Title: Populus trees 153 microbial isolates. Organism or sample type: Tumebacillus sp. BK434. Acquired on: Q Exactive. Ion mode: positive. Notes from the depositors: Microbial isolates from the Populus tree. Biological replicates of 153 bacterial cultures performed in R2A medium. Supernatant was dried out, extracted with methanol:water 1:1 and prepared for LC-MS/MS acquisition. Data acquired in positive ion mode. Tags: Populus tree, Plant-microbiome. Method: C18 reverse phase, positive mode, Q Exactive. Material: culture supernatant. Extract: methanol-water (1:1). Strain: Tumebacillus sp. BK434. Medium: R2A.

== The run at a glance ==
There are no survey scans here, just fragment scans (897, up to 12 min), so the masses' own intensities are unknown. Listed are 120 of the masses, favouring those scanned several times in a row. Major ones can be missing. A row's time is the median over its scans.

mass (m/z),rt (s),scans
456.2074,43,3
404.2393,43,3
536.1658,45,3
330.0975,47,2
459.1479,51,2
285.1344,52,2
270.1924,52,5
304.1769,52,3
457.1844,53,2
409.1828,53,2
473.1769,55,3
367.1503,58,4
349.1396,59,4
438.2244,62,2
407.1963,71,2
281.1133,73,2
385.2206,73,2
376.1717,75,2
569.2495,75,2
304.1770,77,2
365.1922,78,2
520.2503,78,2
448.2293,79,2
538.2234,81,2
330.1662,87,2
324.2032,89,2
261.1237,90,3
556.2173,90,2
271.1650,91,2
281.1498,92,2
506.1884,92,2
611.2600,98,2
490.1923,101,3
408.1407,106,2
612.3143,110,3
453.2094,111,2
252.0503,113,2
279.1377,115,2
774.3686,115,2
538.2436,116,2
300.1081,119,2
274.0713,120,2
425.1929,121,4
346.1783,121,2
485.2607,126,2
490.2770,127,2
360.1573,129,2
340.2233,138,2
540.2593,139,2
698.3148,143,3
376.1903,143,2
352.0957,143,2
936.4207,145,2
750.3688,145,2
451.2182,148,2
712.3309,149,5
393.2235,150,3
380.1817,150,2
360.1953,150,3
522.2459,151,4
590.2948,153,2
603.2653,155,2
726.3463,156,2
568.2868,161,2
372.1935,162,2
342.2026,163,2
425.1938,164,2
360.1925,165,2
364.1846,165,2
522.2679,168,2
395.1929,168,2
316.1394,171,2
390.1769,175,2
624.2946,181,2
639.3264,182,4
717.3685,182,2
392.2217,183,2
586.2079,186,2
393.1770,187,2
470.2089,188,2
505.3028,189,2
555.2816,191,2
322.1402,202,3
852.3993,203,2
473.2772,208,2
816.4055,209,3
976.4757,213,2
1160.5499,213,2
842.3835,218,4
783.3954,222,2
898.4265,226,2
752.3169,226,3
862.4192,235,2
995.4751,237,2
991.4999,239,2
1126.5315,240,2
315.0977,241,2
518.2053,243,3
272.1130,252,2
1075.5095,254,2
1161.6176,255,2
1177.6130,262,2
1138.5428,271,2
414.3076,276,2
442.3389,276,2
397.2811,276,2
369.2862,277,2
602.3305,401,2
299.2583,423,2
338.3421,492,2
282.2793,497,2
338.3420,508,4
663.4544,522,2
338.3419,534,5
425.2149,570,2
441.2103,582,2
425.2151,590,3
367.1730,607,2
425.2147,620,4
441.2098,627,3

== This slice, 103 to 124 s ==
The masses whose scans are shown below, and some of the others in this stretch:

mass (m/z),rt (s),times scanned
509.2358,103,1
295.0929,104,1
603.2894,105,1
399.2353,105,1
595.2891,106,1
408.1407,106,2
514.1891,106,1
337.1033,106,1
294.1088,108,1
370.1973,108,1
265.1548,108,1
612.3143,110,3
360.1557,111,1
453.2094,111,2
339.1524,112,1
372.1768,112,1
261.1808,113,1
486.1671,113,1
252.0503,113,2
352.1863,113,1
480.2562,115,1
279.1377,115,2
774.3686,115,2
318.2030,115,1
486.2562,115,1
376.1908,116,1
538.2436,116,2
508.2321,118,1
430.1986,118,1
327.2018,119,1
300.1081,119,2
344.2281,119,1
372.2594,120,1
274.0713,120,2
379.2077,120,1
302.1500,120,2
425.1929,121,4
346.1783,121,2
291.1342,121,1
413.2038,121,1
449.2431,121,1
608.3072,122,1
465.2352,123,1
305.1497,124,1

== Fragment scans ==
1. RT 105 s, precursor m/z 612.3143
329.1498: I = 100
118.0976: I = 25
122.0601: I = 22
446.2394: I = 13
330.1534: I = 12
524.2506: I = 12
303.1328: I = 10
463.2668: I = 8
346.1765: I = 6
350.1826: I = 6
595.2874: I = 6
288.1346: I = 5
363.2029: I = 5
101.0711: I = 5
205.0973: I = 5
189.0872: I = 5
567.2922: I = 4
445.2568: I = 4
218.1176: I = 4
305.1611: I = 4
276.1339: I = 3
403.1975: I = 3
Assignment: Ion C30H42N7O7+, likely [M+H]+ of C30H41N7O7; structure open.
Peak assignments: 101.0711 C4H9N2O+ | 118.0976 C4H12N3O+ | 122.0601 C7H8NO+ | 189.0872 C7H13N2O4+ | 205.0973 C11H13N2O2+ | 288.1346 C15H18N3O3+ | 329.1498 C18H21N2O4+ | 350.1826 C16H24N5O4+ | 363.2029 C18H27N4O4+ | 445.2568 C22H33N6O4+ | 446.2394 C22H32N5O5+ | 463.2668 C22H35N6O5+ | 524.2506 C27H34N5O6+ (loss of C3H8N2O) | 567.2922 C29H39N6O6+ (loss of CH3NO) | 595.2874 C30H39N6O7+ (loss of NH3)

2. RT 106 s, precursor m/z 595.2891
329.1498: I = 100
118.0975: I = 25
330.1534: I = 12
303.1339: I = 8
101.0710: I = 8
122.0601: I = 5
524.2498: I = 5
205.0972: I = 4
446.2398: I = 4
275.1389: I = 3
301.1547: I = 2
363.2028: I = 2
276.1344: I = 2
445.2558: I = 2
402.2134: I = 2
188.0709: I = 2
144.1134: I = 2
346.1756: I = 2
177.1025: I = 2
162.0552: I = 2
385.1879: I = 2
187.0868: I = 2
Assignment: Comes out with scan 1, and together they fit one molecule, C30H41N7O7, as [M+H]+ there and [M+H-NH3]+ here. The ion is then C30H39N6O7+.
Peak assignments: 101.0710 C4H9N2O+ | 118.0975 C4H12N3O+ | 122.0601 C7H8NO+ | 303.1339 C16H19N2O4+ | 329.1498 C18H21N2O4+ | 524.2498 C27H34N5O6+ (loss of C3H5NO)

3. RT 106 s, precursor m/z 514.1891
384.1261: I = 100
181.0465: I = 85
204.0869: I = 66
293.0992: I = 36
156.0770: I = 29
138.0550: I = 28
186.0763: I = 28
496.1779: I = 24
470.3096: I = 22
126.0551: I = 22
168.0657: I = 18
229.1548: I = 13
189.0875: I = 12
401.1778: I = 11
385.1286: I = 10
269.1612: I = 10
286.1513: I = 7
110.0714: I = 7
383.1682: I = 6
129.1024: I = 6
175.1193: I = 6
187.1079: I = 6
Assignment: Ion formula probably C22H29N5NaO8+. Another ion of the same compound would help confirm this.
Peak assignments: 110.0714 C5H8N3+ | 126.0551 C6H8NO2+ | 129.1024 C6H13N2O+ | 138.0550 C7H8NO2+ | 156.0770 C6H10N3O2+ | 168.0657 C8H10NO3+ | 175.1193 C6H15N4O2+ | 186.0763 C8H12NO4+ | 187.1079 C8H15N2O3+ | 189.0875 C7H13N2O4+ | 204.0869 C8H14NO5+ | 229.1548 C11H21N2O3+ | 269.1612 C12H21N4O3+ | 286.1513 C11H20N5O4+ | 384.1261 C13H21N4NaO8+•

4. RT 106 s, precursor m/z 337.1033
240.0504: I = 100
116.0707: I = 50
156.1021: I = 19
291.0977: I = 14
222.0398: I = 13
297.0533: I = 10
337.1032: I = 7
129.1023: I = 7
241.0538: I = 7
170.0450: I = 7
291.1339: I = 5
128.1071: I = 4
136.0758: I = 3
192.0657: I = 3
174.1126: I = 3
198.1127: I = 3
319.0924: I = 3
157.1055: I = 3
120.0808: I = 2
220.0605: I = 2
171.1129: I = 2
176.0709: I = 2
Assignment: Ion formula probably C15H17N2O7+.
Peak assignments: 116.0707 C5H10NO2+ | 170.0450 C7H8NO4+ | 222.0398 C10H8NO5+ | 240.0504 C10H10NO6+ (loss of C5H7NO) | 291.0977 C14H15N2O5+ (loss of CH2O2) | 337.1032 C15H17N2O7+ precursor

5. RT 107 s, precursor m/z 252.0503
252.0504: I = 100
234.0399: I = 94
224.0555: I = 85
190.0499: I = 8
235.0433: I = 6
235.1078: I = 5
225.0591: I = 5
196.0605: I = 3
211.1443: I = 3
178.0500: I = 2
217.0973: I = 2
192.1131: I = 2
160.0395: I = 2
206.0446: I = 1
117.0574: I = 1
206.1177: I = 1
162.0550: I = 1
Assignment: Ion formula probably C11H10NO6+.
Peak assignments: 190.0499 C10H8NO3+ (loss of CH2O3) | 224.0555 C10H10NO5+ (loss of CO) | 234.0399 C11H8NO5+ (loss of H2O) | 252.0504 C11H10NO6+ precursor

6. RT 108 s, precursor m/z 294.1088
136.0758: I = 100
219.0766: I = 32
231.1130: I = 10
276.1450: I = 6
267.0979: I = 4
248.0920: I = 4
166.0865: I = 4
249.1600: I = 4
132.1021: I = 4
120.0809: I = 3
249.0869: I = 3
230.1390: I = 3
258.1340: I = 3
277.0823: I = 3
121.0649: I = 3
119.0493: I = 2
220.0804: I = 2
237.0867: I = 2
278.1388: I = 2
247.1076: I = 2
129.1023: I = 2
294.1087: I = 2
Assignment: Ion formula probably C13H16N3O5+.
Peak assignments: 136.0758 C8H10NO+ | 219.0766 C11H11N2O3+ (loss of C2H5NO2) | 267.0979 C12H15N2O5+ (loss of HCN) | 294.1087 C13H16N3O5+ precursor

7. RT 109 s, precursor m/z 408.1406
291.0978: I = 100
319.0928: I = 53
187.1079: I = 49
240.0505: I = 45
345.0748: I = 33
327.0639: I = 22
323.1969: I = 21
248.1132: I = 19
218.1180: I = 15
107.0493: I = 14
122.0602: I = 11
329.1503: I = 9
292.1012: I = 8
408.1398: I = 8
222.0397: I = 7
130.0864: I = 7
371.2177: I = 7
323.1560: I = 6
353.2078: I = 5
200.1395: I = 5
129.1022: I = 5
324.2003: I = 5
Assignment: By mass alone: 130.0864 C6H12NO2+, 122.0602 C7H8NO+, 107.0493 C7H7O+.

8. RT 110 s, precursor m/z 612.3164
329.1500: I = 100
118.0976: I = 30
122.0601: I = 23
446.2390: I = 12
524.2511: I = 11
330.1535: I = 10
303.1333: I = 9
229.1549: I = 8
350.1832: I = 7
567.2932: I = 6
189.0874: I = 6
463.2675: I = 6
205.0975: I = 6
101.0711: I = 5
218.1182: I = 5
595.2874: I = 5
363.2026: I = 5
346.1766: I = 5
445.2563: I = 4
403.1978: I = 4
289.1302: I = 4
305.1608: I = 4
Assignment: Ion C30H42N7O7+, likely [M+H]+ of C30H41N7O7; structure open.
Peak assignments: 101.0711 C4H9N2O+ | 118.0976 C4H12N3O+ | 122.0601 C7H8NO+ | 189.0874 C7H13N2O4+ | 205.0975 C11H13N2O2+ | 218.1182 C13H16NO2+ | 229.1549 C11H21N2O3+ | 303.1333 C16H19N2O4+ | 350.1832 C16H24N5O4+ | 363.2026 C18H27N4O4+ | 403.1978 C20H27N4O5+ | 445.2563 C22H33N6O4+ | 446.2390 C22H32N5O5+ | 463.2675 C22H35N6O5+ | 524.2511 C27H34N5O6+ (loss of C3H8N2O) | 567.2932 C29H39N6O6+ (loss of CH3NO) | 595.2874 C30H39N6O7+ (loss of NH3)

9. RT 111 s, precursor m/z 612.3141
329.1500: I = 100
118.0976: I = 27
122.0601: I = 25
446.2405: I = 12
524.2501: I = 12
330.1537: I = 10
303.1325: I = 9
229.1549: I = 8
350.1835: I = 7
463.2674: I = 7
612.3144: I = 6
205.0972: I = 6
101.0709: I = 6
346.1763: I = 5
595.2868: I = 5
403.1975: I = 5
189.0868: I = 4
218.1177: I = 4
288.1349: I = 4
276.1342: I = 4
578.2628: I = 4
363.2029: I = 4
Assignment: Ion C30H42N7O7+, likely [M+H]+ of C30H41N7O7; structure open.
Peak assignments: 101.0709 C4H9N2O+ | 118.0976 C4H12N3O+ | 122.0601 C7H8NO+ | 189.0868 C7H13N2O4+ | 205.0972 C11H13N2O2+ | 218.1177 C13H16NO2+ | 229.1549 C11H21N2O3+ | 288.1349 C15H18N3O3+ | 346.1763 C18H24N3O4+ | 350.1835 C16H24N5O4+ | 403.1975 C20H27N4O5+ | 446.2405 C22H32N5O5+ | 463.2674 C22H35N6O5+ | 524.2501 C27H34N5O6+ (loss of C3H8N2O) | 595.2868 C30H39N6O7+ (loss of NH3) | 612.3144 C30H42N7O7+ precursor

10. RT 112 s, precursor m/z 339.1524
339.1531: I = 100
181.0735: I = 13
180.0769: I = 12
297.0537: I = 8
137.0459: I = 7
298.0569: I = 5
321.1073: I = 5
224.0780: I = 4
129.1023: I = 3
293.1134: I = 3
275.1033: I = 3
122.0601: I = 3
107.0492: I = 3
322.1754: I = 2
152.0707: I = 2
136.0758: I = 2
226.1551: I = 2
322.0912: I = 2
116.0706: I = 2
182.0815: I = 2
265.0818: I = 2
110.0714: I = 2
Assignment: By mass alone: 152.0707 C8H10NO2+, 137.0459 C5H5N4O+, 136.0758 C8H10NO+, 129.1023 C6H13N2O+, 122.0601 C7H8NO+, 116.0706 C5H10NO2+, 110.0714 C5H8N3+, 107.0492 C7H7O+. Often a marker: 136.0758 (tyrosine immonium); isomers are possible.

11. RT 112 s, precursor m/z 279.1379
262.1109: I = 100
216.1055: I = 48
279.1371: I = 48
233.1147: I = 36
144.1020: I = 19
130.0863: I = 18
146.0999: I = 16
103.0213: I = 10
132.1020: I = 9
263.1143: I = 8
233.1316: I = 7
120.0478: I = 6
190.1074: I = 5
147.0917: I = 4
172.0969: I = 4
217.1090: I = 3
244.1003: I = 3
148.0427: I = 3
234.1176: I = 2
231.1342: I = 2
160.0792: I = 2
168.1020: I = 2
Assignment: Ion C11H23N2O4S+, likely [M+H]+ of C11H22N2O4S; structure open.
Peak assignments: 103.0213 C4H7OS+ | 120.0478 C4H10NOS+ | 130.0863 C6H12NO2+ | 132.1020 C6H14NO2+ | 144.1020 C7H14NO2+ | 146.0999 C7H16NS+ | 147.0917 C9H11N2+ | 172.0969 C8H14NO3+ | 190.1074 C8H16NO4+ (loss of C3H7NS) | 216.1055 C10H18NO2S+ (loss of CH5NO2) | 233.1316 C10H21N2O2S+ (loss of CH2O2) | 262.1109 C11H20NO4S+ (loss of NH3) | 279.1371 C11H23N2O4S+ precursor

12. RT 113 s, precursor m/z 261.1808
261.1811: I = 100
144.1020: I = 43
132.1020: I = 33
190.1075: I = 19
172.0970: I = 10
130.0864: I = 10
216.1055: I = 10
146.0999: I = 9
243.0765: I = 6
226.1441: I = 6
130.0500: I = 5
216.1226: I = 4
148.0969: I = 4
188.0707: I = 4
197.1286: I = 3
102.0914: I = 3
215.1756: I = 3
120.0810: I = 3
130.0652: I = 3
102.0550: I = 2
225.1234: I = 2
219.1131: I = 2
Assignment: Ion C12H25N2O4+, likely [M+H]+ of C12H24N2O4; structure open.
Peak assignments: 102.0550 C4H8NO2+ | 102.0914 C5H12NO+ | 120.0810 C8H10N+ | 130.0500 C5H8NO3+ | 130.0652 C9H8N+ | 130.0864 C6H12NO2+ | 132.1020 C6H14NO2+ | 144.1020 C7H14NO2+ | 148.0969 C6H14NO3+ | 172.0970 C8H14NO3+ (loss of C4H11NO) | 190.1075 C8H16NO4+ (loss of C4H9N) | 197.1286 C10H17N2O2+ | 215.1756 C11H23N2O2+ (loss of CH2O2) | 216.1226 C10H18NO4+ (loss of C2H7N) | 226.1441 C12H20NO3+ (loss of H2O + NH3) | 261.1811 C12H25N2O4+ precursor

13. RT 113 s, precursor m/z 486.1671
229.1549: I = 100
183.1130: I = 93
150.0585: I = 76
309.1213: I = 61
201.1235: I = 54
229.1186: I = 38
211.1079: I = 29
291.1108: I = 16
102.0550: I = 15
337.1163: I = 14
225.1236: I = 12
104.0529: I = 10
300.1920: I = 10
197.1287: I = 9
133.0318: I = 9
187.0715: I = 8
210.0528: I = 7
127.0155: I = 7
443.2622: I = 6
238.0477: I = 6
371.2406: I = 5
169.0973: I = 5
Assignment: Ranked ion formulas (unconfirmed): C22H29N3NaO6S+, score 0.09. By mass alone: 169.0973 C8H13N2O2+, 102.0550 C4H8NO2+.

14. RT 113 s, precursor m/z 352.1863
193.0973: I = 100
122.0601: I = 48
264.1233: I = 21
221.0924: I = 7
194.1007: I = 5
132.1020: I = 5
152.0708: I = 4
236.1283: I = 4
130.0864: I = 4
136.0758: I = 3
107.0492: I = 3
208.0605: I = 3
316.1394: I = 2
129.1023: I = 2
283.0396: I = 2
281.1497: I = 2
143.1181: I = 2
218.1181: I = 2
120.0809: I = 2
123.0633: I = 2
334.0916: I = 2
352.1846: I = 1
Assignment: Ion C17H26N3O5+, likely [M+H]+ of C17H25N3O5; structure open.
Peak assignments: 122.0601 C7H8NO+ | 132.1020 C6H14NO2+ | 152.0708 C8H10NO2+ | 193.0973 C10H13N2O2+ | 221.0924 C11H13N2O3+ | 236.1283 C13H18NO3+ | 264.1233 C14H18NO4+ (loss of C3H8N2O) | 352.1846 C17H26N3O5+ precursor

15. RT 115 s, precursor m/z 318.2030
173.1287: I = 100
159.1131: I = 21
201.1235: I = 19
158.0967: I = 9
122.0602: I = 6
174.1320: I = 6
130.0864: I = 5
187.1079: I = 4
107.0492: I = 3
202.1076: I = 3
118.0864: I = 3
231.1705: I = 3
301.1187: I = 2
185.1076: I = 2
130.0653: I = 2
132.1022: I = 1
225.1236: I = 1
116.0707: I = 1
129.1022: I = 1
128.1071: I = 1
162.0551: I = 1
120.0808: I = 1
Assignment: Ion C14H28N3O5+, likely [M+H]+ of C14H27N3O5; structure open.
Peak assignments: 122.0602 C7H8NO+ | 130.0864 C6H12NO2+ | 158.0967 C11H12N+ | 159.1131 C7H15N2O2+ | 173.1287 C8H17N2O2+ | 187.1079 C8H15N2O3+ | 201.1235 C9H17N2O3+
Structure candidates for C14H27N3O5 [M+H]+, most likely first: Ser-Leu-Val, CC(C)CC(NC(=O)C(N)CO)C(=O)NC(C(=O)O)C(C)C, p=0.19 | Ser-Ile-Val, CCC(C)C(NC(=O)C(N)CO)C(=O)NC(C(=O)O)C(C)C, p=0.11 | something else, p=0.70

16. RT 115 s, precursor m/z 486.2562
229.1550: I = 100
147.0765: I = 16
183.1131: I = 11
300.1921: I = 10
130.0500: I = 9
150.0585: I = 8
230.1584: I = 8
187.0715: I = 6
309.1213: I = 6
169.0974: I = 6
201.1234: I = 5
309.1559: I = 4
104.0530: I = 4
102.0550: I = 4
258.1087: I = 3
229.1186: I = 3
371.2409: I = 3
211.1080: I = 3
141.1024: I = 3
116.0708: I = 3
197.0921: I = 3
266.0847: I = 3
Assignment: Ion formula probably C21H36N5O8+.
Peak assignments: 130.0500 C5H8NO3+ | 147.0765 C5H11N2O3+ | 169.0974 C8H13N2O2+ | 183.1131 C9H15N2O2+ | 187.0715 C7H11N2O4+ | 201.1234 C9H17N2O3+ | 229.1550 C11H21N2O3+ | 300.1921 C14H26N3O4+ | 309.1559 C14H21N4O4+

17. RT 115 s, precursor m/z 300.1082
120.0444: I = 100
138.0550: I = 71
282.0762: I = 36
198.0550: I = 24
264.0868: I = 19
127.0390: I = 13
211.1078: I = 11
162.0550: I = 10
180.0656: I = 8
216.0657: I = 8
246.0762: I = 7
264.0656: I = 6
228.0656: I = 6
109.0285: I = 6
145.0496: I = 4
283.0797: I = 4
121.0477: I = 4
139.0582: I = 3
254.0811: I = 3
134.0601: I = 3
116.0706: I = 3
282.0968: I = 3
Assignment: Ion C13H18NO7+, likely [M+H]+ of C13H17NO7; structure open.
Peak assignments: 109.0285 C6H5O2+ | 120.0444 C7H6NO+ | 127.0390 C6H7O3+ | 138.0550 C7H8NO2+ | 145.0496 C6H9O4+ | 162.0550 C9H8NO2+ | 180.0656 C9H10NO3+ | 198.0550 C12H8NO2+ | 216.0657 C12H10NO3+ | 228.0656 C13H10NO3+ | 246.0762 C13H12NO4+ (loss of 3 H2O) | 264.0868 C13H14NO5+ (loss of 2 H2O)
Structure candidates for C13H17NO7 [M+H]+, most likely first: O=C(O)c1ccccc1NC1OC(CO)C(O)C(O)C1O, p=0.11 | anthraniloyl-O-glucose, Nc1ccccc1C(=O)OC1OC(CO)C(O)C(O)C1O, p=0.06 | something else, p=0.83

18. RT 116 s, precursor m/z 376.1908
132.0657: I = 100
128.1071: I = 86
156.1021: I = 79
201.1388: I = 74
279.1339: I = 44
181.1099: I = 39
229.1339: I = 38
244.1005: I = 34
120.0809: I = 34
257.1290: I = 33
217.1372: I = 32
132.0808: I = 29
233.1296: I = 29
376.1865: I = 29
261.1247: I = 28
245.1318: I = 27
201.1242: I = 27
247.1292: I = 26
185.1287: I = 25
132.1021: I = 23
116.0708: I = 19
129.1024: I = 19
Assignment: Ranked ion formulas (unconfirmed): C16H30N3O5S+, score 0.66. If right, neutral C16H29N3O5S, [M+H]+. Assuming C16H30N3O5S+: fragment formulas: 279.1339 C14H19N2O4+, 261.1247 C14H17N2O3+, 257.1290 C15H17N2O2+, 247.1292 C10H19N2O5+, 245.1318 C11H21N2O2S+, 244.1005 C11H18NO3S+, 233.1296 C13H17N2O2+, 229.1339 C14H17N2O+, 217.1372 C10H21N2OS+, 201.1388 C13H17N2+, 201.1242 C9H17N2O3+, 185.1287 C9H17N2O2+, 156.1021 C8H14NO2+, 132.1021 C6H14NO2+, 132.0808 C9H10N+, 132.0657 C5H10NO3+, 129.1024 C6H13N2O+, 128.1071 C7H14NO+, 120.0809 C8H10N+, 116.0708 C5H10NO2+.

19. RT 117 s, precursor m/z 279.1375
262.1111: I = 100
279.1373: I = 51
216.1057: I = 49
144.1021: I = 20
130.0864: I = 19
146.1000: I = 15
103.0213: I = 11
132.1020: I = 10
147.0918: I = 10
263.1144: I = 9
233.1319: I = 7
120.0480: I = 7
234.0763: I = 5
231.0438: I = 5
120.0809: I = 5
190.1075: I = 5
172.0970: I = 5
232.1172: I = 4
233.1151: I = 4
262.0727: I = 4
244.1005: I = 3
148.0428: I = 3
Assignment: Ion formula C11H23N2O4S+; adduct and structure open.
Peak assignments: 103.0213 C4H7OS+ | 120.0480 C4H10NOS+ | 120.0809 C8H10N+ | 130.0864 C6H12NO2+ | 132.1020 C6H14NO2+ | 144.1021 C7H14NO2+ | 146.1000 C7H16NS+ | 147.0918 C9H11N2+ | 172.0970 C8H14NO3+ | 190.1075 C8H16NO4+ (loss of C3H7NS) | 216.1057 C10H18NO2S+ (loss of CH5NO2) | 233.1319 C10H21N2O2S+ (loss of CH2O2) | 262.1111 C11H20NO4S+ (loss of NH3) | 279.1373 C11H23N2O4S+ precursor

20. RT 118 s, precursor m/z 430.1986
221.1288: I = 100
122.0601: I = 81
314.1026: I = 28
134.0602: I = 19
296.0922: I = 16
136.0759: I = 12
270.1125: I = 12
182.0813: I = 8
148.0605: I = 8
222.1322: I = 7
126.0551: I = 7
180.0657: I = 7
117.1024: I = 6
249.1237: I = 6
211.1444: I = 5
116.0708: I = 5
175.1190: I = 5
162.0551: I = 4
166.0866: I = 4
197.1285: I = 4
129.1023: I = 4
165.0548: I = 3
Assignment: By mass alone: 148.0605 C5H10NO4+, 136.0759 C8H10NO+, 126.0551 C6H8NO2+, 122.0601 C7H8NO+, 117.1024 C5H13N2O+.

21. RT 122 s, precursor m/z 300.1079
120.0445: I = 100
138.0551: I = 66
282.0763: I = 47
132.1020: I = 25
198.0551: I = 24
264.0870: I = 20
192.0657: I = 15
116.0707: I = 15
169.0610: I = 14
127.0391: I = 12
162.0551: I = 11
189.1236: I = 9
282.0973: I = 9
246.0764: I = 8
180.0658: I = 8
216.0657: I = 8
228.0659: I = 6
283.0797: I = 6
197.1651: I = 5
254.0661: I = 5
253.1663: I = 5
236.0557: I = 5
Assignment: Ion C13H18NO7+, likely [M+H]+ of C13H17NO7; structure open.
Peak assignments: 116.0707 C5H10NO2+ | 120.0445 C7H6NO+ | 127.0391 C6H7O3+ | 132.1020 C6H14NO2+ | 138.0551 C7H8NO2+ | 162.0551 C9H8NO2+ | 180.0658 C9H10NO3+ | 192.0657 C10H10NO3+ | 198.0551 C12H8NO2+ | 216.0657 C12H10NO3+ | 228.0659 C13H10NO3+ | 236.0557 C11H10NO5+ | 246.0764 C13H12NO4+ (loss of 3 H2O) | 254.0661 C11H12NO6+ (loss of C2H6O) | 264.0870 C13H14NO5+ (loss of 2 H2O) | 282.0973 C13H16NO6+ (loss of H2O)
Structure candidates for C13H17NO7 [M+H]+, most likely first: O=C(O)c1ccccc1NC1OC(CO)C(O)C(O)C1O, p=0.10 | anthraniloyl-O-glucose, Nc1ccccc1C(=O)OC1OC(CO)C(O)C(O)C1O, p=0.06 | something else, p=0.84

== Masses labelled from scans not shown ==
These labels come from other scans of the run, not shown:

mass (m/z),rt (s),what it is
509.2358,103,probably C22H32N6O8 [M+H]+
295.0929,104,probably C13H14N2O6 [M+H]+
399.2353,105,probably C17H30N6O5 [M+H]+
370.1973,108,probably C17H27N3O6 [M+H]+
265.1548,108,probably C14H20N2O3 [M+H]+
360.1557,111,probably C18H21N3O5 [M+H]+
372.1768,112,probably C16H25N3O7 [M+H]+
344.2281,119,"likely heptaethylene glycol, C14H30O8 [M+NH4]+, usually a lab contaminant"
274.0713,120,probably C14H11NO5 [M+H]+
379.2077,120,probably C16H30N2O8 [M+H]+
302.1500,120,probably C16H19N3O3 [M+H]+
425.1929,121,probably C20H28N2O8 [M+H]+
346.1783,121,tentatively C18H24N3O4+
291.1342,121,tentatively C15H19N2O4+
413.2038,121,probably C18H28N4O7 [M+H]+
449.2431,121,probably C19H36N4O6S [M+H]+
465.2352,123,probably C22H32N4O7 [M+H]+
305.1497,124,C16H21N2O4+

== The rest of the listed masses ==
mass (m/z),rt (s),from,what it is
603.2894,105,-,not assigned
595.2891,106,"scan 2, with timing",probably [M+H-NH3]+ of the molecule that gives 612.3143 (C30H41N7O7)
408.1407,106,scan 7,not assigned
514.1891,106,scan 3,tentatively C22H29N5NaO8+
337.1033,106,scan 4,tentatively C15H17N2O7+
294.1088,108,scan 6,tentatively C13H16N3O5+
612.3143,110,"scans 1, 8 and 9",probably C30H41N7O7 [M+H]+
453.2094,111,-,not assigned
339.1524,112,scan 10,not assigned
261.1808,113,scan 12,probably C12H24N2O4 [M+H]+
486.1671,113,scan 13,not assigned
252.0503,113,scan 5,tentatively C11H10NO6+
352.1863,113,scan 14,probably C17H25N3O5 [M+H]+
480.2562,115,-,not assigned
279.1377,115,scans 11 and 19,probably C11H22N2O4S [M+H]+
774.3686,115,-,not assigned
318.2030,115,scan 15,probably C14H27N3O5 [M+H]+
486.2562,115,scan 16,tentatively C21H36N5O8+
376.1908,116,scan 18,not assigned
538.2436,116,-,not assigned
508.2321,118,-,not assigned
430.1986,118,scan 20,not assigned
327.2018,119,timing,"probably [M+H]+ of the molecule that gives 344.2281 (likely heptaethylene glycol), usually a lab contaminant"
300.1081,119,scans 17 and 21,probably C13H17NO7 [M+H]+
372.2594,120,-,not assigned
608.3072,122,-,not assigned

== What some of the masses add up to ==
- At 110 s, 2 masses probably come from one molecule, C30H41N7O7: 612.3143 [M+H]+ and 595.2891 [M+H-NH3]+.
- At 119 s, 2 masses probably come from one molecule, likely heptaethylene glycol (C14H30O8), usually a lab contaminant: 344.2281 [M+NH4]+ and 327.2018 [M+H]+.